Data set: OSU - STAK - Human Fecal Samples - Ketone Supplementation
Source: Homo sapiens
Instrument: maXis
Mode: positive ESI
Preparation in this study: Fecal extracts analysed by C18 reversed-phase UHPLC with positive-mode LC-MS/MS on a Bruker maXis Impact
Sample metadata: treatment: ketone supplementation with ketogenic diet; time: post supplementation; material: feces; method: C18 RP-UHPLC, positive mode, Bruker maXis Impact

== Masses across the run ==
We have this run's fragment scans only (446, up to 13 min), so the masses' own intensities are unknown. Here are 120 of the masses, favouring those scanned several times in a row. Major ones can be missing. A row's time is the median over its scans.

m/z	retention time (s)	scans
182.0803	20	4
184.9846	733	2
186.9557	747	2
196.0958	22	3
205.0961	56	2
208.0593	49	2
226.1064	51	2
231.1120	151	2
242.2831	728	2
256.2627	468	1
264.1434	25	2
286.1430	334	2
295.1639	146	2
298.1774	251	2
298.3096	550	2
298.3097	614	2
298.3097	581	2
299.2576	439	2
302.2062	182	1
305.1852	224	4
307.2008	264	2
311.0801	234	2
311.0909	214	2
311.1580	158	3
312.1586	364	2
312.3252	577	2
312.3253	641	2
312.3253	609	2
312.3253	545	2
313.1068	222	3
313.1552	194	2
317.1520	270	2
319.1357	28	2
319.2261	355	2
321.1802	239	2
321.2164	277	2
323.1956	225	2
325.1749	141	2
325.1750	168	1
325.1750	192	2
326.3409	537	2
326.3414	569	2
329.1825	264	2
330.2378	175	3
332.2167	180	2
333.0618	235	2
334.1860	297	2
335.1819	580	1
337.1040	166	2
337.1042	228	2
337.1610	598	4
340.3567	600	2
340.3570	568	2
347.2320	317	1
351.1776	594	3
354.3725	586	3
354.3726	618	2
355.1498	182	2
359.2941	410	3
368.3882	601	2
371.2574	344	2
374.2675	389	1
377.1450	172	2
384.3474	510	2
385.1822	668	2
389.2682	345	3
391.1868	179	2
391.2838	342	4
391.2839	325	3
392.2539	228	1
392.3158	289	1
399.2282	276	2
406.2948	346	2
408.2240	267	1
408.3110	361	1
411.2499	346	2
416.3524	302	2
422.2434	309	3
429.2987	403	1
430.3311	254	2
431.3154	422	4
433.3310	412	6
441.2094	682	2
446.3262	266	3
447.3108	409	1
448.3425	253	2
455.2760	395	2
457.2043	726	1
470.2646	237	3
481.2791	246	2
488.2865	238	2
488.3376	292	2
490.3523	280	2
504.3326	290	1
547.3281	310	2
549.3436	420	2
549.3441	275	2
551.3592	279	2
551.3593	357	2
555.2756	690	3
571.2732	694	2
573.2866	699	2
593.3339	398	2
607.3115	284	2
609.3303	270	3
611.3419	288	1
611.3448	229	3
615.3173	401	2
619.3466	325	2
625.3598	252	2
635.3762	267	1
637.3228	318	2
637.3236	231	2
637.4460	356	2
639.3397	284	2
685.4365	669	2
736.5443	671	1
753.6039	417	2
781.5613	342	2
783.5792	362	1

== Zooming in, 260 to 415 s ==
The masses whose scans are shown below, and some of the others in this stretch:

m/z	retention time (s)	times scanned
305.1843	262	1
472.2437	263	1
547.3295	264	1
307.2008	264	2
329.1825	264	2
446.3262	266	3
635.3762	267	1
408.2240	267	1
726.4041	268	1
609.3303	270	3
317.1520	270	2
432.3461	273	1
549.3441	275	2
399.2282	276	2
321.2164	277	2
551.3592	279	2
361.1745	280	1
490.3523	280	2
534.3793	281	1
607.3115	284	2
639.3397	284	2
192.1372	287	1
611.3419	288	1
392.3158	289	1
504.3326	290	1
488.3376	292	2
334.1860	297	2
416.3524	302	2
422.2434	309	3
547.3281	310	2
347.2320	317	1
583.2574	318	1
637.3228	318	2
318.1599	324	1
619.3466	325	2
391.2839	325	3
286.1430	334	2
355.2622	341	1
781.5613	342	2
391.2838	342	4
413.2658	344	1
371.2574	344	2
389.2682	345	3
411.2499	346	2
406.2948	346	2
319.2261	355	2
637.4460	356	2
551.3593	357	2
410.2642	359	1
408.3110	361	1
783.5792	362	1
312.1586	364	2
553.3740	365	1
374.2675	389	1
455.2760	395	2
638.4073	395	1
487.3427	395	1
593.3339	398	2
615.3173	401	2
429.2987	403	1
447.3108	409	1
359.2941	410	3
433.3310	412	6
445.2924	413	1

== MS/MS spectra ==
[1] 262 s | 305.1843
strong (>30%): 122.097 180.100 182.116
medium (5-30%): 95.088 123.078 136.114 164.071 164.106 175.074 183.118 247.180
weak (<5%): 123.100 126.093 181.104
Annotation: Ion formula probably C17H25N2O3+. This scan alone may not settle the call.

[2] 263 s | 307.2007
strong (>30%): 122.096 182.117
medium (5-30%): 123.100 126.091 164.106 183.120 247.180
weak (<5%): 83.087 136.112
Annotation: Ion formula probably C17H27N2O3+. (p = 0.51).
Annotated peaks:
- m/z 122.096 C8H12N+
- m/z 126.091 C7H12NO+
- m/z 136.112 C9H14N+
- m/z 164.106 C10H14NO+
- m/z 182.117 C10H16NO2+
- m/z 247.180 C15H23N2O+

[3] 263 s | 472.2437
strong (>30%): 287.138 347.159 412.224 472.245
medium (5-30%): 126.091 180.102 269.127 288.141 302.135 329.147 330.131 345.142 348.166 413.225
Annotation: C25H34N3O6+; most likely C25H33N3O6 as [M+H]+. No structure assigned. (p = 0.90). Class: Tetrapyrroles and derivatives.
Annotated peaks:
- m/z 126.091 C7H12NO+
- m/z 180.102 C10H14NO2+
- m/z 269.127 C16H17N2O2+
- m/z 287.138 C16H19N2O3+
- m/z 302.135 C12H20N3O6+
- m/z 347.159 C18H23N2O5+
- m/z 348.166 C18H24N2O5+•
- m/z 472.245 precursor

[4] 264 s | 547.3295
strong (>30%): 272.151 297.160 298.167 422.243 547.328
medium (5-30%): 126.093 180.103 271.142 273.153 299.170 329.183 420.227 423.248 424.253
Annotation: Ion formula probably C32H43N4O4+. This scan alone may not settle the call. (p = 0.56).
Annotated peaks:
- m/z 271.142 C16H19N2O2+
- m/z 272.151 C16H20N2O2+•
- m/z 297.160 C18H21N2O2+
- m/z 298.167 C18H22N2O2+•
- m/z 420.227 C25H30N3O3+
- m/z 422.243 C25H32N3O3+
- m/z 547.328 precursor

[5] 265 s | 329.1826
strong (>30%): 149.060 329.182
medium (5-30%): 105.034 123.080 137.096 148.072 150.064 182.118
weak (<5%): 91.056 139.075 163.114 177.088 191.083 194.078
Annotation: Ion formula probably C17H26N2NaO3+. This scan alone may not settle the call. (p = 0.81).
Annotated peaks:
- m/z 123.080 C8H11O+
- m/z 137.096 C9H13O+
- m/z 139.075 C8H11O2+
- m/z 148.072 C7H11NNaO+
- m/z 149.060 C9H9O2+
- m/z 177.088 C9H14NaO2+
- m/z 194.078 C8H13NNaO3+
- m/z 329.182 precursor

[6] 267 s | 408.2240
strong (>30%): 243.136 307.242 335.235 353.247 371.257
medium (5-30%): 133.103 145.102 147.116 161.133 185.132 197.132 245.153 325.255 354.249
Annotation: Low-mass fragments fit 161.133 C12H17+, 147.116 C11H15+.

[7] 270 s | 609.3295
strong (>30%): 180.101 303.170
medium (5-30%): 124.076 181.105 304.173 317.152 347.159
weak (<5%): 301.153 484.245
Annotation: C33H45N4O7+; most likely C33H44N4O7 as [M+H]+. No structure assigned. (p = 0.86). Class: Tetrapyrroles and derivatives.
Annotated peaks:
- m/z 124.076 C7H10NO+
- m/z 180.101 C10H14NO2+
- m/z 301.153 C17H21N2O3+
- m/z 303.170 C17H23N2O3+
- m/z 347.159 C18H23N2O5+

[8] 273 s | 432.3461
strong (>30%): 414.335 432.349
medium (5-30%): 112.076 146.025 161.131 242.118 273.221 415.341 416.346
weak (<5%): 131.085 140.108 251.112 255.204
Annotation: Composition C27H46NO3+; not identified further. This scan alone may not settle the call. (p = 0.97).
Annotated peaks:
- m/z 112.076 C6H10NO+
- m/z 131.085 C10H11+
- m/z 273.221 C19H29O+
- m/z 414.335 C27H44NO2+
- m/z 432.349 precursor

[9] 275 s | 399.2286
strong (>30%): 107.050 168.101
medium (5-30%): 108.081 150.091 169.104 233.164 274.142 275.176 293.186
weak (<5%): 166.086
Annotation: C23H31N2O4+; most likely C23H30N2O4 as [M+H]+. No structure assigned. (p = 0.85).
Annotated peaks:
- m/z 107.050 C7H7O+
- m/z 108.081 C7H10N+
- m/z 150.091 C9H12NO+
- m/z 166.086 C9H12NO2+
- m/z 168.101 C9H14NO2+
- m/z 233.164 C14H21N2O+
- m/z 274.142 C16H20NO3+
- m/z 275.176 C16H23N2O2+
- m/z 293.186 C16H25N2O3+

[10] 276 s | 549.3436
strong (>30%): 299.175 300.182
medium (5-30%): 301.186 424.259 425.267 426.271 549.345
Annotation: C32H45N4O4+; most likely C32H44N4O4 as [M+H]+. No structure assigned. (p = 0.85). Class: Tetrapyrroles and derivatives. This scan alone may not settle the call.
Annotated peaks:
- m/z 299.175 C18H23N2O2+
- m/z 300.182 C18H24N2O2+•
- m/z 424.259 C25H34N3O3+
- m/z 425.267 C27H37O4+
- m/z 549.345 precursor

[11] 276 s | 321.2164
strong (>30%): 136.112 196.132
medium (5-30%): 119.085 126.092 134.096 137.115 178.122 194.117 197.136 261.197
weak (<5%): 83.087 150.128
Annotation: Ion formula probably C18H29N2O3+. (p = 0.81).
Annotated peaks:
- m/z 119.085 C9H11+
- m/z 126.092 C7H12NO+
- m/z 134.096 C9H12N+
- m/z 136.112 C9H14N+
- m/z 150.128 C10H16N+
- m/z 178.122 C11H16NO+
- m/z 194.117 C11H16NO2+
- m/z 196.132 C11H18NO2+
- m/z 261.197 C16H25N2O+

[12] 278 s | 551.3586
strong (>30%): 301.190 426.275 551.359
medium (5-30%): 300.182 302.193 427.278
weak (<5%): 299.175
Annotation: Ion formula probably C32H47N4O4+. (p = 0.50).
Annotated peaks:
- m/z 299.175 C18H23N2O2+
- m/z 300.182 C18H24N2O2+•
- m/z 301.190 C18H25N2O2+
- m/z 426.275 C25H36N3O3+
- m/z 551.359 precursor

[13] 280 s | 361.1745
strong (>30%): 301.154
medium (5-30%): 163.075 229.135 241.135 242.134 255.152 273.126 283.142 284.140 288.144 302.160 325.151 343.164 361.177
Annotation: C19H25N2O5+; most likely C19H24N2O5 as [M+H]+. No structure assigned. (p = 0.75).
Annotated peaks:
- m/z 163.075 C10H11O2+
- m/z 283.142 C17H19N2O2+
- m/z 301.154 C17H21N2O3+
- m/z 302.160 C17H22N2O3+•
- m/z 343.164 C19H23N2O4+
- m/z 361.177 precursor

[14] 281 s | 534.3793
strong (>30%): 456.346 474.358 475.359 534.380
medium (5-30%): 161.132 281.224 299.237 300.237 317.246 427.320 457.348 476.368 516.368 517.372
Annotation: C31H52NO6+; most likely C31H51NO6 as [M+H]+. No structure assigned. (p = 0.73).
Annotated peaks:
- m/z 161.132 C12H17+
- m/z 299.237 C21H31O+
- m/z 317.246 C21H33O2+
- m/z 427.320 C28H43O3+
- m/z 456.346 C29H46NO3+
- m/z 474.358 C29H48NO4+
- m/z 516.368 C31H50NO5+
- m/z 534.380 precursor

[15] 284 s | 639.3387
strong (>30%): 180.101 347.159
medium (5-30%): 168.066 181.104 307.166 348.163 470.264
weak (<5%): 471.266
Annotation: C34H47N4O8+; most likely C34H46N4O8 as [M+H]+. No structure assigned. (p = 0.76). Class: Tetrapyrroles and derivatives.
Annotated peaks:
- m/z 168.066 C8H10NO3+
- m/z 180.101 C10H14NO2+
- m/z 307.166 C16H23N2O4+
- m/z 347.159 C18H23N2O5+
- m/z 470.264 C26H36N3O5+

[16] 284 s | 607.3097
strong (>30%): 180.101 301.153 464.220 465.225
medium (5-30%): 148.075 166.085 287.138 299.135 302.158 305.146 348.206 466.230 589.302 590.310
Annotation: C33H43N4O7+; most likely C33H42N4O7 as [M+H]+. No structure assigned. (p = 0.90). Class: Tetrapyrroles and derivatives.
Annotated peaks:
- m/z 148.075 C9H10NO+
- m/z 166.085 C9H12NO2+
- m/z 180.101 C10H14NO2+
- m/z 287.138 C16H19N2O3+
- m/z 299.135 C12H19N4O5+
- m/z 301.153 C17H21N2O3+
- m/z 348.206 C22H26N3O+
- m/z 465.225 C28H33O6+
- m/z 589.302 C33H41N4O6+
- m/z 590.310 C33H42N4O6+•

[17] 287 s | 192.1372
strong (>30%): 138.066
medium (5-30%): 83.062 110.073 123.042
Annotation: Ion formula probably C12H18NO+. Some main peaks are unassigned, so the spectrum may be mixed.

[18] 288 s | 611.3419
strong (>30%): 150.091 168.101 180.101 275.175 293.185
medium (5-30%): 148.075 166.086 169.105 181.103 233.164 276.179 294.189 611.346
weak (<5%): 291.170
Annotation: Ion formula probably C33H47N4O7+. (p = 0.85). Class: Tetrapyrroles and derivatives.
Annotated peaks:
- m/z 148.075 C9H10NO+
- m/z 150.091 C9H12NO+
- m/z 166.086 C9H12NO2+
- m/z 168.101 C9H14NO2+
- m/z 180.101 C10H14NO2+
- m/z 233.164 C14H21N2O+
- m/z 275.175 C16H23N2O2+
- m/z 291.170 C16H23N2O3+
- m/z 293.185 C16H25N2O3+
- m/z 611.346 precursor

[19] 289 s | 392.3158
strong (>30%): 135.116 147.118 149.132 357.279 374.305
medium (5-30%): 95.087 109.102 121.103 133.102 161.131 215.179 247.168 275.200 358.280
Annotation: C24H42NO3+; most likely C24H41NO3 as [M+H]+. No structure assigned. This scan alone may not settle the call. (p = 0.79).
Annotated peaks:
- m/z 109.102 C8H13+
- m/z 135.116 C10H15+
- m/z 149.132 C11H17+
- m/z 215.179 C16H23+
- m/z 247.168 C16H23O2+
- m/z 275.200 C18H27O2+
- m/z 357.279 C24H37O2+
- m/z 374.305 C24H40NO2+

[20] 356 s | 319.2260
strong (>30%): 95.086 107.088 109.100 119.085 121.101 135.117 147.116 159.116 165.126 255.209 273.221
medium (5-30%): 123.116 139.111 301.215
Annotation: C20H31O3+; most likely C20H30O3 as [M+H]+. No structure assigned. (p = 0.95). Class: Prenol lipids.
Ranked candidates:
- Isosteviol, CC12CCC3C(CCC4C(C)(C(=O)O)CCCC34C)(CC1=O)C2 as [M+H]+: 0.23
- Steviol, C=C1CC23CCC4C(C)(C(=O)O)CCCC4(C)C2CCC1(O)C3 as [M+H]+: 0.12
- C=C1CCC2C(C)(C(=O)O)CCCC2(C)C1CCC(=CCO)CO as [M+H-H2O]+: 0.08
- other: 0.57
Annotated peaks:
- m/z 95.086 C7H11+
- m/z 109.100 C8H13+
- m/z 119.085 C9H11+
- m/z 121.101 C9H13+
- m/z 123.116 C9H15+
- m/z 135.117 C10H15+
- m/z 139.111 C9H15O+
- m/z 147.116 C11H15+
- m/z 159.116 C12H15+
- m/z 273.221 C19H29O+
- m/z 301.215 C20H29O2+

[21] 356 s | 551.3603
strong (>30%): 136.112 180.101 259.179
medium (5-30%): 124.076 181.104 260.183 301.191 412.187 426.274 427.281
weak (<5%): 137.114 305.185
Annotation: Low-mass fragments fit 136.112 C9H14N+, 124.076 C7H10NO+.

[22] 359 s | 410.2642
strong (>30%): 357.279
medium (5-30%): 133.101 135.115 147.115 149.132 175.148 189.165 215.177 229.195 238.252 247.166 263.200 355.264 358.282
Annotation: Low-mass fragments fit 149.132 C11H17+, 133.101 C10H13+.

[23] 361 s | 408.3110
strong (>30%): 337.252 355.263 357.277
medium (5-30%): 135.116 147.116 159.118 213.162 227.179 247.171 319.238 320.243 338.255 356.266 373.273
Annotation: Ranked ion formulas (unconfirmed): C24H42NO4+, score 0.53. Under C24H42NO4+: assigned product ions: 373.273 C24H37O3+, 355.263 C24H35O2+, 337.252 C24H33O+, 147.116 C11H15+, 135.116 C10H15+.

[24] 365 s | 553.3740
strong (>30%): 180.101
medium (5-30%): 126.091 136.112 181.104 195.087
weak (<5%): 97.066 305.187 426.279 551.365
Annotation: Low-mass fragments fit 136.112 C9H14N+, 126.091 C7H12NO+.

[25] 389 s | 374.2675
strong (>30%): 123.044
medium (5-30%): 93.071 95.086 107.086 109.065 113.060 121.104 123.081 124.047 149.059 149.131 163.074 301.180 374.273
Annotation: Ion formula probably C23H36NO3+. (p = 0.86).
Annotated peaks:
- m/z 95.086 C7H11+
- m/z 107.086 C8H11+
- m/z 109.065 C7H9O+
- m/z 113.060 C6H9O2+
- m/z 123.044 C7H7O2+
- m/z 149.059 C9H9O2+
- m/z 149.131 C11H17+
- m/z 163.074 C10H11O2+
- m/z 301.180 C19H25O3+
- m/z 374.273 precursor

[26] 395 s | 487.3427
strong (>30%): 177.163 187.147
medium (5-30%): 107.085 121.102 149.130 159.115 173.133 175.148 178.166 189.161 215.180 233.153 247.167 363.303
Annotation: Low-mass fragments fit 173.133 C13H17+, 107.085 C8H11+.

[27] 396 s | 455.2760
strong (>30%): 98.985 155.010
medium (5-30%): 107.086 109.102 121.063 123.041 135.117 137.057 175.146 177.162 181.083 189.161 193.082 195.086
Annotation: Ion formula probably C26H40NaO5+. (p = 0.68).
Annotated peaks:
- m/z 107.086 C8H11+
- m/z 123.041 C5H8NaO2+
- m/z 135.117 C10H15+
- m/z 137.057 C6H10NaO2+
- m/z 181.083 C8H14NaO3+

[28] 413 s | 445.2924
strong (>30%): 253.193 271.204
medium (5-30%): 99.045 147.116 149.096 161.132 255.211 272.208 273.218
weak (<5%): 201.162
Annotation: Low-mass fragments fit 161.132 C12H17+, 147.116 C11H15+. Ranked ion formulas (unconfirmed): C25H42NaO5+, score 0.18.

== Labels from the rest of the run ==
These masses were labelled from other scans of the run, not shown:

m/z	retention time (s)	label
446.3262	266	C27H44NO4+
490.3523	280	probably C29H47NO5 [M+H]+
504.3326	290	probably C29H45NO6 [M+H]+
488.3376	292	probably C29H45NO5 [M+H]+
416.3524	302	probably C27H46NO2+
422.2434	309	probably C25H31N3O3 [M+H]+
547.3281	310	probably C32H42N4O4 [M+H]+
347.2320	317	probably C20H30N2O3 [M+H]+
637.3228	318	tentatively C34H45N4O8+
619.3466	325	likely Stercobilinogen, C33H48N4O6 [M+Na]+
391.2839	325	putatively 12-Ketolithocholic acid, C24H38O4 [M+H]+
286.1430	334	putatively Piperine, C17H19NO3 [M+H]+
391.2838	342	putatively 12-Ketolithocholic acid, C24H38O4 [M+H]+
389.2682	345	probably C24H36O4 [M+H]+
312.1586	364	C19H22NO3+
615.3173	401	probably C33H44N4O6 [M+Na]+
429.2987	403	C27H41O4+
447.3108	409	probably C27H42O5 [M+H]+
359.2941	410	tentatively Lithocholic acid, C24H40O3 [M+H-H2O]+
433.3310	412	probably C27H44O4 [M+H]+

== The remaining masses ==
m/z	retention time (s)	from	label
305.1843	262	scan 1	tentatively C17H25N2O3+
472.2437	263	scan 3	probably C25H33N3O6 [M+H]+
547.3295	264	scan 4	tentatively C32H43N4O4+
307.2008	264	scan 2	tentatively C17H27N2O3+
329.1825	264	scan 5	tentatively C17H26N2NaO3+
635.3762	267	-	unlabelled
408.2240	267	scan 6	unlabelled
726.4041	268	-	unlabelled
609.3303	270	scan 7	probably C33H44N4O7 [M+H]+
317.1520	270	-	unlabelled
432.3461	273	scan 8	probably C27H46NO3+
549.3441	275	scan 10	probably C32H44N4O4 [M+H]+
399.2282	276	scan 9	probably C23H30N2O4 [M+H]+
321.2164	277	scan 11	tentatively C18H29N2O3+
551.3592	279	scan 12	tentatively C32H47N4O4+
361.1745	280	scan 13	probably C19H24N2O5 [M+H]+
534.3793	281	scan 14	probably C31H51NO6 [M+H]+
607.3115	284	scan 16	probably C33H42N4O7 [M+H]+
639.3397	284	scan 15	probably C34H46N4O8 [M+H]+
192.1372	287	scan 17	tentatively C12H18NO+ (the spectrum may be mixed)
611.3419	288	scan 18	tentatively C33H47N4O7+
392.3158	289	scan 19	probably C24H41NO3 [M+H]+
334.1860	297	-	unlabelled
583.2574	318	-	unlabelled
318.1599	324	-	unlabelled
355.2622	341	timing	probably [M+H-2H2O]+ of the molecule that gives 391.2838 (putatively 12-Ketolithocholic acid)
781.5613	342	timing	probably [2M+H]+ of the molecule that gives 391.2838 (putatively 12-Ketolithocholic acid)
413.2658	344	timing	probably [M+Na]+ of the molecule that gives 391.2838 (putatively 12-Ketolithocholic acid)
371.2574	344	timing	probably [M+H-H2O]+ of the molecule that gives 389.2682 (C24H36O4)
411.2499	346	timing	probably [M+Na]+ of the molecule that gives 389.2682 (C24H36O4)
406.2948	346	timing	probably [M+NH4]+ of the molecule that gives 389.2682 (C24H36O4)
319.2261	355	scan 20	probably C20H30O3 [M+H]+
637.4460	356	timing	probably [2M+H]+ of the molecule that gives 319.2261 (C20H30O3)
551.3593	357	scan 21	unlabelled
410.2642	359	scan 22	unlabelled
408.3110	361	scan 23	unlabelled
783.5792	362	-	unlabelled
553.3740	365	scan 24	unlabelled
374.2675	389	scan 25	tentatively C23H36NO3+
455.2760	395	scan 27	tentatively C26H40NaO5+
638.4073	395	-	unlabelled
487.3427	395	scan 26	unlabelled
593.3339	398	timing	probably [M+H]+ of the molecule that gives 615.3173 (C33H44N4O6)
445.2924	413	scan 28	unlabelled

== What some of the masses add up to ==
- At 342 s, 4 masses probably come from one molecule, putatively 12-Ketolithocholic acid (C24H38O4): 391.2838 [M+H]+, 413.2658 [M+Na]+, 355.2622 [M+H-2H2O]+ and 781.5613 [2M+H]+.
- At 345 s, 4 masses probably come from one molecule, C24H36O4: 389.2682 [M+H]+, 411.2499 [M+Na]+, 406.2948 [M+NH4]+ and 371.2574 [M+H-H2O]+.
- At 355 s, 2 masses probably come from one molecule, C20H30O3: 319.2261 [M+H]+ and 637.4460 [2M+H]+.
- At 401 s, 2 masses probably come from one molecule, C33H44N4O6: 615.3173 [M+Na]+ and 593.3339 [M+H]+.